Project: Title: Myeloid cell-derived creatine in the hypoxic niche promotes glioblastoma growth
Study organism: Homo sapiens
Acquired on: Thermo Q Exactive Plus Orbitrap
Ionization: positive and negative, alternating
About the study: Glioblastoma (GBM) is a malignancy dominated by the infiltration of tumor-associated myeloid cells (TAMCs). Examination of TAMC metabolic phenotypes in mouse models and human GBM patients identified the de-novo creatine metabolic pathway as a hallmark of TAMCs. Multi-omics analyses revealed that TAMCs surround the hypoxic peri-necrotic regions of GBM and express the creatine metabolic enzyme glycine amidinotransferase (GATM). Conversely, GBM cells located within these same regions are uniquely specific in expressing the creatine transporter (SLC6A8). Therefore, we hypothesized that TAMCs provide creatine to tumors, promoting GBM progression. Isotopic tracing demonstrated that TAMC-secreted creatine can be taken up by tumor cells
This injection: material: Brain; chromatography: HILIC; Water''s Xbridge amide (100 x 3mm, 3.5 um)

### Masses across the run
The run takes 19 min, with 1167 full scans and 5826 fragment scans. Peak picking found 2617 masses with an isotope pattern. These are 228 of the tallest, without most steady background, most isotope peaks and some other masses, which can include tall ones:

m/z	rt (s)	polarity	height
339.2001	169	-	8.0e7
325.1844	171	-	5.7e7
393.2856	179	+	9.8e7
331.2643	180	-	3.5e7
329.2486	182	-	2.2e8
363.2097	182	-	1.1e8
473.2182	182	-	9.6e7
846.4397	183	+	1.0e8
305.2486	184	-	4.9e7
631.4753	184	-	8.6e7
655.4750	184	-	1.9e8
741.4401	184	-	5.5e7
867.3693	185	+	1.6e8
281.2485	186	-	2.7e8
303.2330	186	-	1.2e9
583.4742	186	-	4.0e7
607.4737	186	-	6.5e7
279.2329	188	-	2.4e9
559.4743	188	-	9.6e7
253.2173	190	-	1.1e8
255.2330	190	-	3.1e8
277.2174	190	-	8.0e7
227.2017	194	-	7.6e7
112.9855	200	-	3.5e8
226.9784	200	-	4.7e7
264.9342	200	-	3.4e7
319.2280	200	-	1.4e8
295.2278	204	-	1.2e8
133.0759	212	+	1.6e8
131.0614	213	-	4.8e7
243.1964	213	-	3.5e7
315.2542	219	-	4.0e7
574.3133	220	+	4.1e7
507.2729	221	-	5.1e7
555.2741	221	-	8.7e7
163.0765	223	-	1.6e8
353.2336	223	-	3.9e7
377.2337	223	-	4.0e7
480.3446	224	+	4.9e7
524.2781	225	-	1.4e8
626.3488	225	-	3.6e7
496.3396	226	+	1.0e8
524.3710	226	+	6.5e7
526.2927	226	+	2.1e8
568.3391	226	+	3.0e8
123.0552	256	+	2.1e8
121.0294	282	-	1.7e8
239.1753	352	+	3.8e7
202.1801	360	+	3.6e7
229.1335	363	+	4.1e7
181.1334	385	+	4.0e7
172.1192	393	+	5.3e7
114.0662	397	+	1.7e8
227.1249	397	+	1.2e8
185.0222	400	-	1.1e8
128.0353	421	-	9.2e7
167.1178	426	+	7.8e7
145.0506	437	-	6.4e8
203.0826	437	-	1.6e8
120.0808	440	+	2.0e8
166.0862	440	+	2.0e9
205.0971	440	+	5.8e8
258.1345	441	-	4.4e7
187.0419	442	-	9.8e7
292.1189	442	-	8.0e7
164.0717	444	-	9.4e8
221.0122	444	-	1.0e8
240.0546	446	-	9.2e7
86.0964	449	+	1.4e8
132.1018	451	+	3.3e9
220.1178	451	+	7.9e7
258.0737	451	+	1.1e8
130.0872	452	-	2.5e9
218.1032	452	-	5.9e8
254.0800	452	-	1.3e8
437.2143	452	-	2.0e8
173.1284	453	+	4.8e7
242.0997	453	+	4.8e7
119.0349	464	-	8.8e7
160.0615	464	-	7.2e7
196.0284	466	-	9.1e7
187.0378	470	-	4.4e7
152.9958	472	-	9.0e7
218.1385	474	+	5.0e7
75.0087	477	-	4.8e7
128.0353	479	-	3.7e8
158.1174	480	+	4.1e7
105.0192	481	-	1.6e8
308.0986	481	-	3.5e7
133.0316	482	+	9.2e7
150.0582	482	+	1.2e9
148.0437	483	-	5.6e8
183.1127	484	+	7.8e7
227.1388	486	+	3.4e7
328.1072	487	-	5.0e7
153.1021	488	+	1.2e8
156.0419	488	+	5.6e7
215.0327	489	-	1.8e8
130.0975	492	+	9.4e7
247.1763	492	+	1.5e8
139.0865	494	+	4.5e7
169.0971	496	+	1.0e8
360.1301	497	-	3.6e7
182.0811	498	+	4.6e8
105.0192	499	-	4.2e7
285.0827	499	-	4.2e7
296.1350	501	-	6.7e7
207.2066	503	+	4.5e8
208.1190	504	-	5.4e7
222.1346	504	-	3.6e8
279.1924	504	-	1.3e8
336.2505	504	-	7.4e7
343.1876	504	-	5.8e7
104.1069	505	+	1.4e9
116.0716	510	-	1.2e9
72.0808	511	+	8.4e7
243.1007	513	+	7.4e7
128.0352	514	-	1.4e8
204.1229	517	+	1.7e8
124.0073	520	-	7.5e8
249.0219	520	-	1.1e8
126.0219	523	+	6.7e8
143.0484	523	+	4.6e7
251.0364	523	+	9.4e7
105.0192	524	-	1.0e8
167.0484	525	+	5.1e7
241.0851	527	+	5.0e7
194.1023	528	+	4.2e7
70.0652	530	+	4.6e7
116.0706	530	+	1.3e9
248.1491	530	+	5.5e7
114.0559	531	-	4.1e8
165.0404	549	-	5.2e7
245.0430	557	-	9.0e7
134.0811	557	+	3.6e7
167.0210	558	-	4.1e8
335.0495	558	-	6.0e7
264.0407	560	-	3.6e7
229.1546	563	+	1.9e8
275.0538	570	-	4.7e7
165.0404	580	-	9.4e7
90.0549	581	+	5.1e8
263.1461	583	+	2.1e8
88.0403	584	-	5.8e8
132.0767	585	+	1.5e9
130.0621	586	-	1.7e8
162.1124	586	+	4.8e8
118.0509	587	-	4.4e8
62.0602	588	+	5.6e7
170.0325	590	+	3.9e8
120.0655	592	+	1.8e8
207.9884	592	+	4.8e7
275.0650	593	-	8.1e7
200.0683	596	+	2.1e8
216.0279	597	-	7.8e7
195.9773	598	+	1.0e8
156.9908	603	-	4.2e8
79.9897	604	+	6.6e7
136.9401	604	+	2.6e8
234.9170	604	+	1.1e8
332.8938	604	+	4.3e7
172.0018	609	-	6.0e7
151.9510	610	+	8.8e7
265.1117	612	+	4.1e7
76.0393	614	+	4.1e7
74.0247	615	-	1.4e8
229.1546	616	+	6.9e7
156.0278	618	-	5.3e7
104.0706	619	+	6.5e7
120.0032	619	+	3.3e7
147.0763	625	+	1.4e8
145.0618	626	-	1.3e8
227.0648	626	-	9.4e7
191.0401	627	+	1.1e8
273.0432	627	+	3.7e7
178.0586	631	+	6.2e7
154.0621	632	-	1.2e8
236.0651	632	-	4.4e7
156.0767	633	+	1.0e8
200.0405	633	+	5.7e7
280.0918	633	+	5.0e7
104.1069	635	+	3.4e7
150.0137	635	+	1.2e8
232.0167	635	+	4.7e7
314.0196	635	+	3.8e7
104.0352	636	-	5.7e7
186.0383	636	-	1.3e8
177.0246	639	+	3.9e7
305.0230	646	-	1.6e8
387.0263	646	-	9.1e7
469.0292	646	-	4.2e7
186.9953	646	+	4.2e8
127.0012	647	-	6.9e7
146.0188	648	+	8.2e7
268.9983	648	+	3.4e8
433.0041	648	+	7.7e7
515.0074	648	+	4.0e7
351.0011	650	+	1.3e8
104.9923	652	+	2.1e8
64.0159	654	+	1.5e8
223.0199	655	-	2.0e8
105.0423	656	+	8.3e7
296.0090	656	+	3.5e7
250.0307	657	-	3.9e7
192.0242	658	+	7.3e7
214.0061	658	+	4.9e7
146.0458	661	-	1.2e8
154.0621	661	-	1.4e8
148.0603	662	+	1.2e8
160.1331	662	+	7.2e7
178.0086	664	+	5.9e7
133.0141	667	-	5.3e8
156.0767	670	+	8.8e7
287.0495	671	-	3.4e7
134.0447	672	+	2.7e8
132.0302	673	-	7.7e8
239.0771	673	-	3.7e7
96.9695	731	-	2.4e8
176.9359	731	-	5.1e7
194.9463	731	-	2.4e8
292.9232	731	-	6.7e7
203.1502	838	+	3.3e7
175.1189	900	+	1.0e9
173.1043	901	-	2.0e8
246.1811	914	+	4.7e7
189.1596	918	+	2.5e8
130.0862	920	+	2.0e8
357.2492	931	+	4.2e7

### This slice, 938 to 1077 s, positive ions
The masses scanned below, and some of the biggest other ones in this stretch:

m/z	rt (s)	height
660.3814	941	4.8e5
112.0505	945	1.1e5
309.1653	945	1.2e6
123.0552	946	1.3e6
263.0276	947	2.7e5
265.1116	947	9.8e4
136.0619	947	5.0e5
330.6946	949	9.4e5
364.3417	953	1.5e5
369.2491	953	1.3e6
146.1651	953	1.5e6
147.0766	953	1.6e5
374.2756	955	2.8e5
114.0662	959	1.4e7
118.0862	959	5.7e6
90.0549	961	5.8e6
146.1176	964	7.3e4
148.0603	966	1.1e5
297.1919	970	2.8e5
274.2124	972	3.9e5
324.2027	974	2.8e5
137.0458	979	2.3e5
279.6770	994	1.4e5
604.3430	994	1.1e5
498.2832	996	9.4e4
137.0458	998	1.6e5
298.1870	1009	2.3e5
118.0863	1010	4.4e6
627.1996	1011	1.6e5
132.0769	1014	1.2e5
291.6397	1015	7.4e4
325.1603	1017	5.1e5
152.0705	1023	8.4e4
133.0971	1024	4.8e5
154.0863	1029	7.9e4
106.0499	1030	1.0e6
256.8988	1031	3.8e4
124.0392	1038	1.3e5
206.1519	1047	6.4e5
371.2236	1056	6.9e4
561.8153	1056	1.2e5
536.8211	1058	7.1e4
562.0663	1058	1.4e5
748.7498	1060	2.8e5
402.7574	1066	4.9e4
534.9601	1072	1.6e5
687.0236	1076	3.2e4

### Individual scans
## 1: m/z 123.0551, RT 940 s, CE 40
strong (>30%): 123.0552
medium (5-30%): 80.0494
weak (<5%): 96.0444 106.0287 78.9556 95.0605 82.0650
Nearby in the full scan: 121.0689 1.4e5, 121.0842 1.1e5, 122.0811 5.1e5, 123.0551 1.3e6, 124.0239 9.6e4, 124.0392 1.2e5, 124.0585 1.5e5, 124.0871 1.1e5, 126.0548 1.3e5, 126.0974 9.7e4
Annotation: Likely Nicotinamide, NC(=O)c1cccnc1 (C6H6N2O, [M+H]+). Likely class: Pyridines and derivatives.
Annotated peaks: 123.0552 C6H7N2O+ (precursor); 106.0287 C6H4NO+ (loss of NH3); 96.0444 C5H6NO+ (loss of HCN); 95.0605 C5H7N2+ (loss of CO); 80.0494 C5H6N+ (loss of HNCO)
Structure candidates for C6H6N2O [M+H]+, most likely first: 86% Nicotinamide, NC(=O)c1cccnc1; 14% something else

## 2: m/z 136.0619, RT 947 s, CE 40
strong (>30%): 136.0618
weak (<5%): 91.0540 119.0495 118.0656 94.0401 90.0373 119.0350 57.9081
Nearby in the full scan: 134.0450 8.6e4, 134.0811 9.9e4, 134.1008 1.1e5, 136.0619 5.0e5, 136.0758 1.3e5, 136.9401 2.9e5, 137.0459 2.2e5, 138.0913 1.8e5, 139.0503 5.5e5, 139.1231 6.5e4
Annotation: Ion formula C5H6N5+; adduct and structure open.

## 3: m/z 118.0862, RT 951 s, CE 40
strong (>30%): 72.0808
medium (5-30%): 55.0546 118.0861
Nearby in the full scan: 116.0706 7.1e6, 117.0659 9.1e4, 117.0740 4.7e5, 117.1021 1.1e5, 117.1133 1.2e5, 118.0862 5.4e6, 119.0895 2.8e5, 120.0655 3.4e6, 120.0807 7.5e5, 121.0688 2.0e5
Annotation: Ion formula C5H12NO2+; adduct and structure open. Likely class: Carboxylic acids and derivatives.
Annotated peaks: 118.0861 C5H12NO2+ (precursor); 72.0808 C4H10N+ (loss of CH2O2); 55.0546 C4H7+ (loss of CH5NO2)

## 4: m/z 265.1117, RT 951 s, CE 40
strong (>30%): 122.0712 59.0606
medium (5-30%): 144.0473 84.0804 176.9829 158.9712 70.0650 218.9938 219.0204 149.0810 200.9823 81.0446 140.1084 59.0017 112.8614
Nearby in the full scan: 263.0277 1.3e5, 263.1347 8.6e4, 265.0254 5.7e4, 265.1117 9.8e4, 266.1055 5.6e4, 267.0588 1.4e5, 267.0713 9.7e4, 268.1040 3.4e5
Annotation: Best ion formula, uncertain: C12H17N4OS+. This spectrum alone may not be enough to confirm it.
Annotated peaks: 144.0473 C6H10NOS+; 122.0712 C6H8N3+; 84.0804 C5H10N+; 81.0446 C4H5N2+; 70.0650 C4H8N+; 59.0606 C2H7N2+

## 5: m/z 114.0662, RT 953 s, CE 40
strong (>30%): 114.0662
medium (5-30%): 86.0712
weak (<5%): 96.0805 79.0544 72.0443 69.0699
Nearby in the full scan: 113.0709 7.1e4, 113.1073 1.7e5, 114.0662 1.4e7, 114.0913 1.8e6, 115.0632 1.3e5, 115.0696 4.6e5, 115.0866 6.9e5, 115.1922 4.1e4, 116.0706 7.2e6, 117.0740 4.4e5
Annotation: [M+H]+ of C4H7N3O; a weak lead is Creatinine, CN1CC(=O)NC1=N or something close to it. Likely class: Carboxylic acids and derivatives.
Annotated peaks: 114.0662 C4H8N3O+ (precursor); 86.0712 C3H8N3+ (loss of CO); 72.0443 C3H6NO+ (loss of CH2N2)
Structure candidates, most likely first: 38% Creatinine, CN1CC(=O)NC1=N as [M+H]+; 7% Creatine, CN(CC(=O)O)C(=N)N as [M+H-H2O]+; 55% something else

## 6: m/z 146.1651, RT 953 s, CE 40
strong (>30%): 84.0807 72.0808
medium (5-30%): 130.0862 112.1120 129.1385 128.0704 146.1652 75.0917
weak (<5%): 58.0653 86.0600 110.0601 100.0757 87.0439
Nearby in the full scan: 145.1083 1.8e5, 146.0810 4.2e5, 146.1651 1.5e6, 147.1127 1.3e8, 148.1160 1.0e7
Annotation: Ion formula C7H20N3+; adduct and structure open. Much of the strong signal is not assigned to this ion.

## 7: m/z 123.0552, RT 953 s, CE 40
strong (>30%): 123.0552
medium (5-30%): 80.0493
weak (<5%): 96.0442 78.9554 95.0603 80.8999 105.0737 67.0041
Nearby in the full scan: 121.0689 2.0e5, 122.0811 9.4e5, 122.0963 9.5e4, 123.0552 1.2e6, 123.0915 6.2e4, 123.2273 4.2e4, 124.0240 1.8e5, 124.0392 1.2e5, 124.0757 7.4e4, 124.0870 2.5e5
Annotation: [M+H]+ of C6H6N2O; a weak lead is Nicotinamide, NC(=O)c1cccnc1 or something close to it. Likely class: Pyridines and derivatives.
Annotated peaks: 123.0552 C6H7N2O+ (precursor); 96.0442 C5H6NO+ (loss of HCN); 95.0603 C5H7N2+ (loss of CO); 80.0493 C5H6N+ (loss of HNCO)
Structure candidates for C6H6N2O [M+H]+, most likely first: 45% Nicotinamide, NC(=O)c1cccnc1; 4% Isonicotinamide, NC(=O)c1ccncc1; 51% something else

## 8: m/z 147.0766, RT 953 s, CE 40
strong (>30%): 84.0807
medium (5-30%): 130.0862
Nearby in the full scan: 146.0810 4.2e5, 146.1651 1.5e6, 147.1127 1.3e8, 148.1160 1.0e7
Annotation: Ion formula C5H11N2O3+; adduct and structure open. The spectrum may be mixed.

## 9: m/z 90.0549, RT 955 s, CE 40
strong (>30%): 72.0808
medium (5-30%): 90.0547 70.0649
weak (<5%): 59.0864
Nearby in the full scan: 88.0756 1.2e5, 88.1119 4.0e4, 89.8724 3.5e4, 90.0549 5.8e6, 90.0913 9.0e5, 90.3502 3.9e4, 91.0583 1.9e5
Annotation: Ion formula C3H8NO2+; adduct and structure open. Much of the strong signal is not assigned to this ion.

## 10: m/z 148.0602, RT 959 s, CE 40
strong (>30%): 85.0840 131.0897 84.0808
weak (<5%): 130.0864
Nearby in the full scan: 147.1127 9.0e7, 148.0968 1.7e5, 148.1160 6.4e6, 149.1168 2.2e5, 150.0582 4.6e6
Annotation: Ion formula C5H10NO4+; adduct and structure open. Much of the strong signal is not assigned to this ion. The spectrum may be mixed.

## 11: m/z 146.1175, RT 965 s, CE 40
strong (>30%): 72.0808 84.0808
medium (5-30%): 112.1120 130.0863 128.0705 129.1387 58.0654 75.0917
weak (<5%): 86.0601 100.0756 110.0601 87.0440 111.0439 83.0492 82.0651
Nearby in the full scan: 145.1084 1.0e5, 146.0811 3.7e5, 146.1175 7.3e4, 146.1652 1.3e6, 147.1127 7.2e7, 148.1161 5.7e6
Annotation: By mass alone: 130.0863 C6H12NO2+, 112.1120 C7H14N+, 84.0808 C5H10N+, 75.0917 C3H11N2+, 72.0808 C4H10N+, 58.0654 C3H8N+. The spectrum may be mixed.

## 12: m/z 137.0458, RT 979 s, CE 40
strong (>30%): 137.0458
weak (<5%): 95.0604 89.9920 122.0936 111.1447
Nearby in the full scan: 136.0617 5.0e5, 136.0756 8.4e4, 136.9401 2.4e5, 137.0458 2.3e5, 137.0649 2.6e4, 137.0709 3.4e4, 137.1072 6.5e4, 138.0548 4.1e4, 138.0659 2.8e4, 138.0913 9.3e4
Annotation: Best ion formula, uncertain: C5H5N4O+. The spectrum may be mixed.

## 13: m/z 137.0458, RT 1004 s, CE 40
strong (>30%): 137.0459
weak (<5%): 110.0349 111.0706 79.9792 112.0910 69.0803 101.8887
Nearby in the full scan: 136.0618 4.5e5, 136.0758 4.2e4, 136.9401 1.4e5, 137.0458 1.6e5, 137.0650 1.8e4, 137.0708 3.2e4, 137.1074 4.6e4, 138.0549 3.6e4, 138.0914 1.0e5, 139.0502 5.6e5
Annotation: Tentatively Allopurinol, Oc1ncnc2n[nH]cc12 (C5H4N4O, [M+H]+). The spectrum may be mixed.

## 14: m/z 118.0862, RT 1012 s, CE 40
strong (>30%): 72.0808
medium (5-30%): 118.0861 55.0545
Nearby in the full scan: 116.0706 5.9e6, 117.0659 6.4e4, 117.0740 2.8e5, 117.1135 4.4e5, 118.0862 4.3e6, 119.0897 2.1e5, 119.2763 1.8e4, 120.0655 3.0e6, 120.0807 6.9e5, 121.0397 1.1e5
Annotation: Ion formula C5H12NO2+; adduct and structure open. Likely class: Carboxylic acids and derivatives.
Annotated peaks: 118.0861 C5H12NO2+ (precursor); 72.0808 C4H10N+ (loss of CH2O2); 55.0545 C4H7+ (loss of CH5NO2)

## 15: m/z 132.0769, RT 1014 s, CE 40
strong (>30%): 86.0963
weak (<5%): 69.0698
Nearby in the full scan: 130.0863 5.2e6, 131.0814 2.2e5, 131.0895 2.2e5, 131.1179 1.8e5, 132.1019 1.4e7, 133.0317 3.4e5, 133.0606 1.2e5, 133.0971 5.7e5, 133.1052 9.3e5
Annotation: Best ion formula, uncertain: C4H10N3O2+. Another ion of the same compound would help confirm this. Much of the strong signal is not assigned to this ion. The spectrum may be mixed.

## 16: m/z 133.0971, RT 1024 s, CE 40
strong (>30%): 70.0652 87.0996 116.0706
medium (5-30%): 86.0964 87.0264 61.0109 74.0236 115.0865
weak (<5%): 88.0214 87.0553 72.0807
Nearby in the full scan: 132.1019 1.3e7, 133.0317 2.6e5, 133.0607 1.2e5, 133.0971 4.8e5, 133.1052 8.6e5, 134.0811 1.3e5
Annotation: Tentatively Proline, O=C(O)C1CCCN1 (C5H9NO2, [M+NH4]+). Another ion of the same compound would help confirm this. The spectrum may be mixed.
Annotated peaks: 116.0706 C5H10NO2+ (loss of NH3); 115.0865 C5H11N2O+ (loss of H2O); 74.0236 C2H4NO2+ (loss of C3H9N); 70.0652 C4H8N+ (loss of CH5NO2)

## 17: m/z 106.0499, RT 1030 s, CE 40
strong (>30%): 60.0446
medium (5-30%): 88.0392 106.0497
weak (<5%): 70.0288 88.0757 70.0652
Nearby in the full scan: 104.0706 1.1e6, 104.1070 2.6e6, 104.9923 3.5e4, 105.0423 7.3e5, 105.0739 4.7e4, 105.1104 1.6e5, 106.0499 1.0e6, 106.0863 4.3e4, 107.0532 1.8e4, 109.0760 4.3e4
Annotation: [M+H]+ of C3H7NO3; a weak lead is SERINE, NC(CO)C(=O)O or something close to it. Likely class: Carboxylic acids and derivatives.
Annotated peaks: 106.0497 C3H8NO3+ (precursor); 88.0392 C3H6NO2+ (loss of H2O); 60.0446 C2H6NO+ (loss of CH2O2)
Structure candidates for C3H7NO3 [M+H]+, most likely first: 42% SERINE, NC(CO)C(=O)O; 58% something else

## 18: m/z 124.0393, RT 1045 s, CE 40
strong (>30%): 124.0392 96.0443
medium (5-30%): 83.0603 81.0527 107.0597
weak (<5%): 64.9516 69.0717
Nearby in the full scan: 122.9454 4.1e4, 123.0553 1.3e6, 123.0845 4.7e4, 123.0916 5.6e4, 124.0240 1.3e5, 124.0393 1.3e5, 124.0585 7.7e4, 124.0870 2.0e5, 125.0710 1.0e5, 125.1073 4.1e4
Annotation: Tentatively Picolinic acid, O=C(O)c1ccccn1 (C6H5NO2, [M+H]+). The spectrum may be mixed.
Annotated peaks: 124.0392 C6H6NO2+ (precursor); 96.0443 C5H6NO+ (loss of CO)
Structure candidates for C6H5NO2 [M+H]+, most likely first: 53% Picolinic acid, O=C(O)c1ccccn1; 47% something else

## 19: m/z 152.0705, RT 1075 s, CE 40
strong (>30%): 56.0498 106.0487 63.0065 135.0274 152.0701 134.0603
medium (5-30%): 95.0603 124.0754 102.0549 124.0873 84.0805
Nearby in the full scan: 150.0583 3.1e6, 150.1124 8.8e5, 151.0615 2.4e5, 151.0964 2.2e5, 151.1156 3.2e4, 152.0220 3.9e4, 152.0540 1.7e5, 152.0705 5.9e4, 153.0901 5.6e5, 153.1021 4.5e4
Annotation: Ion formula C8H10NO2+; adduct and structure open. The spectrum may be mixed.

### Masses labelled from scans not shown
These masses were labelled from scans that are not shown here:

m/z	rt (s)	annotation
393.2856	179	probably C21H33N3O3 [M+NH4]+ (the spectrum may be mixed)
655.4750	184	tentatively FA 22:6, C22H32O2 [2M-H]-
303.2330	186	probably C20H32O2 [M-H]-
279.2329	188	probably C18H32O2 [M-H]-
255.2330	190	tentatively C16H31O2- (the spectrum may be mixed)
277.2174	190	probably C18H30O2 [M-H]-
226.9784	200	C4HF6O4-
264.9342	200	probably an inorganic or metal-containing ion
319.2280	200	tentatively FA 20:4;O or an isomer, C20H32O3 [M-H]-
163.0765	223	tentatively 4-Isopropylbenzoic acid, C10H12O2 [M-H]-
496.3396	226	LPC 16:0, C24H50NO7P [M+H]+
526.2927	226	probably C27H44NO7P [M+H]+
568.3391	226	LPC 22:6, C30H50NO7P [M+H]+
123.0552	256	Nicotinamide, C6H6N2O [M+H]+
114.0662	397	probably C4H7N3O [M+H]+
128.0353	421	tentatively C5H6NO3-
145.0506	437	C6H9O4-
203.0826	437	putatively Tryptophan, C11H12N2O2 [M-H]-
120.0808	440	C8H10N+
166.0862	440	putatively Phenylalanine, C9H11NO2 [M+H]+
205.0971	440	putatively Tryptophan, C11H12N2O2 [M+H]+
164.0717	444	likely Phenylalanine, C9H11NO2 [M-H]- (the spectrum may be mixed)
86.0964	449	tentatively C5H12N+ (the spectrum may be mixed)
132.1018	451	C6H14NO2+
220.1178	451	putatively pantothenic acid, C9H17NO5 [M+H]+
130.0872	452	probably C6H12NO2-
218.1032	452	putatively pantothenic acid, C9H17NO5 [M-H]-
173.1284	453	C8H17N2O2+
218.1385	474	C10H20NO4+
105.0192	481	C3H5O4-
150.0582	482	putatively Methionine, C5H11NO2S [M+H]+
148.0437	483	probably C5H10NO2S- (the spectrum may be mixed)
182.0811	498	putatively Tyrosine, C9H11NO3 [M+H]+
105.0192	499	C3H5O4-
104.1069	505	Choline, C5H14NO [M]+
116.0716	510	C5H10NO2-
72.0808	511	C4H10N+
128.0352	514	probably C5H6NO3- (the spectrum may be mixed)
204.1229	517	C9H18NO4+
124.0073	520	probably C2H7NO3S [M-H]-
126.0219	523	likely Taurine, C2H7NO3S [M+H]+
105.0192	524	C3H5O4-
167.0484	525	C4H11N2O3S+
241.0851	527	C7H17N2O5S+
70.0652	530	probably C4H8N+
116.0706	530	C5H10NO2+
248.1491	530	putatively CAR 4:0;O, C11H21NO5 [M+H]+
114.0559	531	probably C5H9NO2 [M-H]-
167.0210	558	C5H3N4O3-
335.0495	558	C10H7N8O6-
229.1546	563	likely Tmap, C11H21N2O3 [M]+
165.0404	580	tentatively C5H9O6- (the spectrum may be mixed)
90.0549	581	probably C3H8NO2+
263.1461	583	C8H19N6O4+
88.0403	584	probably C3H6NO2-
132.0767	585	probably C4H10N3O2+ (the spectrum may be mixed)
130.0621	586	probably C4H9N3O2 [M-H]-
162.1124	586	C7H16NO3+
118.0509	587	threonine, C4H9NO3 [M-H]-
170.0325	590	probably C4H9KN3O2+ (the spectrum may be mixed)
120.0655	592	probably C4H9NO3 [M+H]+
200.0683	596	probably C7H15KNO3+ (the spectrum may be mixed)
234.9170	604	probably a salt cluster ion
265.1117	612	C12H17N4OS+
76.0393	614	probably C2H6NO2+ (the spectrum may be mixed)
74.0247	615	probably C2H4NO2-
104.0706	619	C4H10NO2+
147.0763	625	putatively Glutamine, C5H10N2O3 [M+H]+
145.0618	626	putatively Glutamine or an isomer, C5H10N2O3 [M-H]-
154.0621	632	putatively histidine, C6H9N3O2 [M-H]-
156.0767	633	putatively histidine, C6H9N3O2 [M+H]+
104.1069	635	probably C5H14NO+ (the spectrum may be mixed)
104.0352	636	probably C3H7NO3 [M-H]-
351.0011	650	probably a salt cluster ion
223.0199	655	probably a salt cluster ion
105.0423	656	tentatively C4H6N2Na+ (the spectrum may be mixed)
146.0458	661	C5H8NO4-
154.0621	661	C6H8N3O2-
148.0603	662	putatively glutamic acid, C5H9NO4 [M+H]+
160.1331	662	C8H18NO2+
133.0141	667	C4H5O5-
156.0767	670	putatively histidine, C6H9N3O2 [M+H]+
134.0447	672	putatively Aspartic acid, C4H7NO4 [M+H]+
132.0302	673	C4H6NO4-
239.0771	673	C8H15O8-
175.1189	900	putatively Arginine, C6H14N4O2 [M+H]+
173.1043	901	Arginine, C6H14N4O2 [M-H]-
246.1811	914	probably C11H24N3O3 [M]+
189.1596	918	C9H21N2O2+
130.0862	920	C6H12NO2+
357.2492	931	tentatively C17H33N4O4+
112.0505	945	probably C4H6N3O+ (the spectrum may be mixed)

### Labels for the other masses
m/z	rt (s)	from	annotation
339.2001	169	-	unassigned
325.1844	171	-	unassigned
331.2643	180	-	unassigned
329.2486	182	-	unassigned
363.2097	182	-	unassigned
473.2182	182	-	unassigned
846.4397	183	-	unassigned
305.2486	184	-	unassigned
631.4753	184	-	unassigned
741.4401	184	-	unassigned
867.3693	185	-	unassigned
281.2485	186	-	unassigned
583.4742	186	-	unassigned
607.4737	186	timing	probably [2M-H]- of the molecule that gives 303.2330 (C20H32O2)
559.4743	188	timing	probably [2M-H]- of the molecule that gives 279.2329 (C18H32O2)
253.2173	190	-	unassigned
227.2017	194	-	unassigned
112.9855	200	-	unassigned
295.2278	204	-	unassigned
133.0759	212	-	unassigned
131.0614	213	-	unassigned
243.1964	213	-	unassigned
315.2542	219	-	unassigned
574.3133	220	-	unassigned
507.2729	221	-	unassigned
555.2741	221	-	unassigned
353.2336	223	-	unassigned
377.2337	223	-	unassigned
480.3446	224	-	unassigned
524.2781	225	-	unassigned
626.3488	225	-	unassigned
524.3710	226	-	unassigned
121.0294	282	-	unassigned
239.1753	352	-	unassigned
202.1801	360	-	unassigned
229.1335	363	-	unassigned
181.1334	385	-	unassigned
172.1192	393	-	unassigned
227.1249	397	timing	probably [2M+H]+ of the molecule that gives 114.0662 (C4H7N3O)
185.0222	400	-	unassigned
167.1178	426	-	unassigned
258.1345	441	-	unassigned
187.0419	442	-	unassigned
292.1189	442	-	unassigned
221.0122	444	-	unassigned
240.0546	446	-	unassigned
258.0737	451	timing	probably [M+K]+ of the molecule that gives 220.1178 (putatively pantothenic acid)
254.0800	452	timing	probably [M+Cl]- of the molecule that gives 218.1032 (putatively pantothenic acid)
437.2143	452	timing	probably [2M-H]- of the molecule that gives 218.1032 (putatively pantothenic acid)
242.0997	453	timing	probably [M+Na]+ of the molecule that gives 220.1178 (putatively pantothenic acid)
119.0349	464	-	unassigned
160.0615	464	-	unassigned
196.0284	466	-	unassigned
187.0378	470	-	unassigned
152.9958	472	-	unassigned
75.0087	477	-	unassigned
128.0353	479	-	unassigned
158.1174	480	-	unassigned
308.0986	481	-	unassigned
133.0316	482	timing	probably [M+H-NH3]+ of the molecule that gives 150.0582 (putatively Methionine)
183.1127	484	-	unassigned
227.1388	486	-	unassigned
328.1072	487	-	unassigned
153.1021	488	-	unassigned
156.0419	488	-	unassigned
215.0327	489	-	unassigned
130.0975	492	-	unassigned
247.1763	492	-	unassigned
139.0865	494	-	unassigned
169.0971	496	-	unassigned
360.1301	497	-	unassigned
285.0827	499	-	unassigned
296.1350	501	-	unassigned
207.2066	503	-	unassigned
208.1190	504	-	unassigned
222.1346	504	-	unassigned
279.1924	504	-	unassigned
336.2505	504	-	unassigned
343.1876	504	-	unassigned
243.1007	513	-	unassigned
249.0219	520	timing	probably [2M-H]- of the molecule that gives 124.0073 (C2H7NO3S)
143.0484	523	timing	probably [M+NH4]+ of the molecule that gives 126.0219 (likely Taurine)
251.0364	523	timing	probably [2M+H]+ of the molecule that gives 126.0219 (likely Taurine)
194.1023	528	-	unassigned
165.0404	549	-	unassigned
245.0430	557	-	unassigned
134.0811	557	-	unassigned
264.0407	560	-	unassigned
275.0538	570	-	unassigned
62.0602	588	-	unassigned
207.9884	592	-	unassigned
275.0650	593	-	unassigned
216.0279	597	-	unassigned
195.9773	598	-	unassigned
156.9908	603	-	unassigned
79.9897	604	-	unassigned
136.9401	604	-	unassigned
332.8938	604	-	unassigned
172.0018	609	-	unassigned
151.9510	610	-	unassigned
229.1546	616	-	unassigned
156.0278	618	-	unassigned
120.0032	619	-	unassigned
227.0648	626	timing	probably [M-H+CH3COONa]- of the molecule that gives 145.0618 (putatively Glutamine or an isomer)
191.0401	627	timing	probably [M+2Na-H]+ of the molecule that gives 147.0763 (putatively Glutamine)
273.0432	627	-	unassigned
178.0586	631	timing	probably [M+Na]+ of the molecule that gives 156.0767 (putatively histidine)
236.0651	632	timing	probably [M-H+CH3COONa]- of the molecule that gives 154.0621 (putatively histidine)
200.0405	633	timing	probably [M+2Na-H]+ of the molecule that gives 156.0767 (putatively histidine)
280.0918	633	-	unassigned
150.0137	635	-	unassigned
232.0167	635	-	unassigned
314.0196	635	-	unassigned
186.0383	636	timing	probably [M-H+CH3COONa]- of the molecule that gives 104.0352 (C3H7NO3)
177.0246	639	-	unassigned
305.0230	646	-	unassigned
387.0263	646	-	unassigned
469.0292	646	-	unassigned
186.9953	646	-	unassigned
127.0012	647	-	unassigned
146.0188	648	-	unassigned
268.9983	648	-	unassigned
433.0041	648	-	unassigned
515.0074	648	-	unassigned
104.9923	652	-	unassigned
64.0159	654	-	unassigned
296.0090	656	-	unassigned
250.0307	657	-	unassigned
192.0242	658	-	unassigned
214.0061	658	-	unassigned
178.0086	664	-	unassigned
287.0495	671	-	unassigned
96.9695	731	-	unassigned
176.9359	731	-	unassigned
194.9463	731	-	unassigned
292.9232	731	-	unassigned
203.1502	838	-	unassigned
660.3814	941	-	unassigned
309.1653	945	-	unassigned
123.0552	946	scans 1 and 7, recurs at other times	likely Nicotinamide, C6H6N2O [M+H]+ (perhaps background, or a peak's tail)
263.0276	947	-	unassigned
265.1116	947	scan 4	tentatively C12H17N4OS+
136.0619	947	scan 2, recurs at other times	probably C5H6N5+ (perhaps background, or a peak's tail)
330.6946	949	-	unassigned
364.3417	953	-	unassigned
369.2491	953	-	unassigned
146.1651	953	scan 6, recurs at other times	probably C7H20N3+ (the spectrum may be mixed) (perhaps background, or a peak's tail)
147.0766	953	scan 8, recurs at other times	probably C5H11N2O3+ (the spectrum may be mixed) (perhaps background, or a peak's tail)
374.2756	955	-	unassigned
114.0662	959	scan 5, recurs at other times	tentatively Creatinine or an isomer, C4H7N3O [M+H]+ (perhaps background, or a peak's tail)
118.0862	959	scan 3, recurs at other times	C5H12NO2+ (perhaps background, or a peak's tail)
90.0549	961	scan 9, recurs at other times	probably C3H8NO2+ (the spectrum may be mixed) (perhaps background, or a peak's tail)
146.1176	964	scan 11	unassigned
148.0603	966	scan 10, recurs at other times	probably C5H10NO4+ (the spectrum may be mixed) (perhaps background, or a peak's tail)
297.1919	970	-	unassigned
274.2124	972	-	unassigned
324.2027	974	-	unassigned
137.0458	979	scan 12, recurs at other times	tentatively C5H5N4O+ (the spectrum may be mixed) (perhaps background, or a peak's tail)
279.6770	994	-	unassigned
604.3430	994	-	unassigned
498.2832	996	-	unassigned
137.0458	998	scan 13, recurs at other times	tentatively Allopurinol, C5H4N4O [M+H]+ (the spectrum may be mixed) (perhaps background, or a peak's tail)
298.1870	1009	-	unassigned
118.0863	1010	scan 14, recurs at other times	C5H12NO2+ (perhaps background, or a peak's tail)
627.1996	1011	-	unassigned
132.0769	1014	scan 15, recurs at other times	tentatively C4H10N3O2+ (the spectrum may be mixed) (perhaps background, or a peak's tail)
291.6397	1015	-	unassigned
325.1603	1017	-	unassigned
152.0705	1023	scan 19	probably C8H10NO2+ (the spectrum may be mixed)
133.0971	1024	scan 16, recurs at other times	tentatively Proline, C5H9NO2 [M+NH4]+ (the spectrum may be mixed) (perhaps background, or a peak's tail)
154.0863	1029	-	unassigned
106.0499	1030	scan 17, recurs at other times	tentatively SERINE or an isomer, C3H7NO3 [M+H]+ (perhaps background, or a peak's tail)
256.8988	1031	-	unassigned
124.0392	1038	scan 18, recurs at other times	tentatively Picolinic acid, C6H5NO2 [M+H]+ (the spectrum may be mixed) (perhaps background, or a peak's tail)
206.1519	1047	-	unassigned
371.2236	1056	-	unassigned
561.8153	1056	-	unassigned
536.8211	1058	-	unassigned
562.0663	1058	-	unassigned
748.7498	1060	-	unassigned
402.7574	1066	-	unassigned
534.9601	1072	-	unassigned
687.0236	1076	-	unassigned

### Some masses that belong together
- At 186 s, 2 masses probably come from one molecule, C20H32O2: 303.2330 [M-H]- and 607.4737 [2M-H]-.
- At 188 s, 2 masses probably come from one molecule, C18H32O2: 279.2329 [M-H]- and 559.4743 [2M-H]-.
- At 397 s, 2 masses probably come from one molecule, C4H7N3O: 114.0662 [M+H]+ and 227.1249 [2M+H]+.
- At 451 s, 3 masses probably come from one molecule, putatively pantothenic acid (C9H17NO5): 220.1178 [M+H]+, 242.0997 [M+Na]+ and 258.0737 [M+K]+.
- At 452 s, 3 masses probably come from one molecule, putatively pantothenic acid (C9H17NO5): 218.1032 [M-H]-, 254.0800 [M+Cl]- and 437.2143 [2M-H]-.
- At 482 s, 2 masses probably come from one molecule, putatively Methionine (C5H11NO2S): 150.0582 [M+H]+ and 133.0316 [M+H-NH3]+.
- At 520 s, 2 masses probably come from one molecule, C2H7NO3S: 124.0073 [M-H]- and 249.0219 [2M-H]-.
- At 523 s, 3 masses probably come from one molecule, likely Taurine (C2H7NO3S): 126.0219 [M+H]+, 143.0484 [M+NH4]+ and 251.0364 [2M+H]+.
- At 625 s, 2 masses probably come from one molecule, putatively Glutamine (C5H10N2O3): 147.0763 [M+H]+ and 191.0401 [M+2Na-H]+.
- At 626 s, 2 masses probably come from one molecule, putatively Glutamine or an isomer (C5H10N2O3): 145.0618 [M-H]- and 227.0648 [M-H+CH3COONa]-.
- At 632 s, 2 masses probably come from one molecule, putatively histidine (C6H9N3O2): 154.0621 [M-H]- and 236.0651 [M-H+CH3COONa]-.
- At 633 s, 3 masses probably come from one molecule, putatively histidine (C6H9N3O2): 156.0767 [M+H]+, 178.0586 [M+Na]+ and 200.0405 [M+2Na-H]+.
- At 636 s, 2 masses probably come from one molecule, C3H7NO3: 104.0352 [M-H]- and 186.0383 [M-H+CH3COONa]-.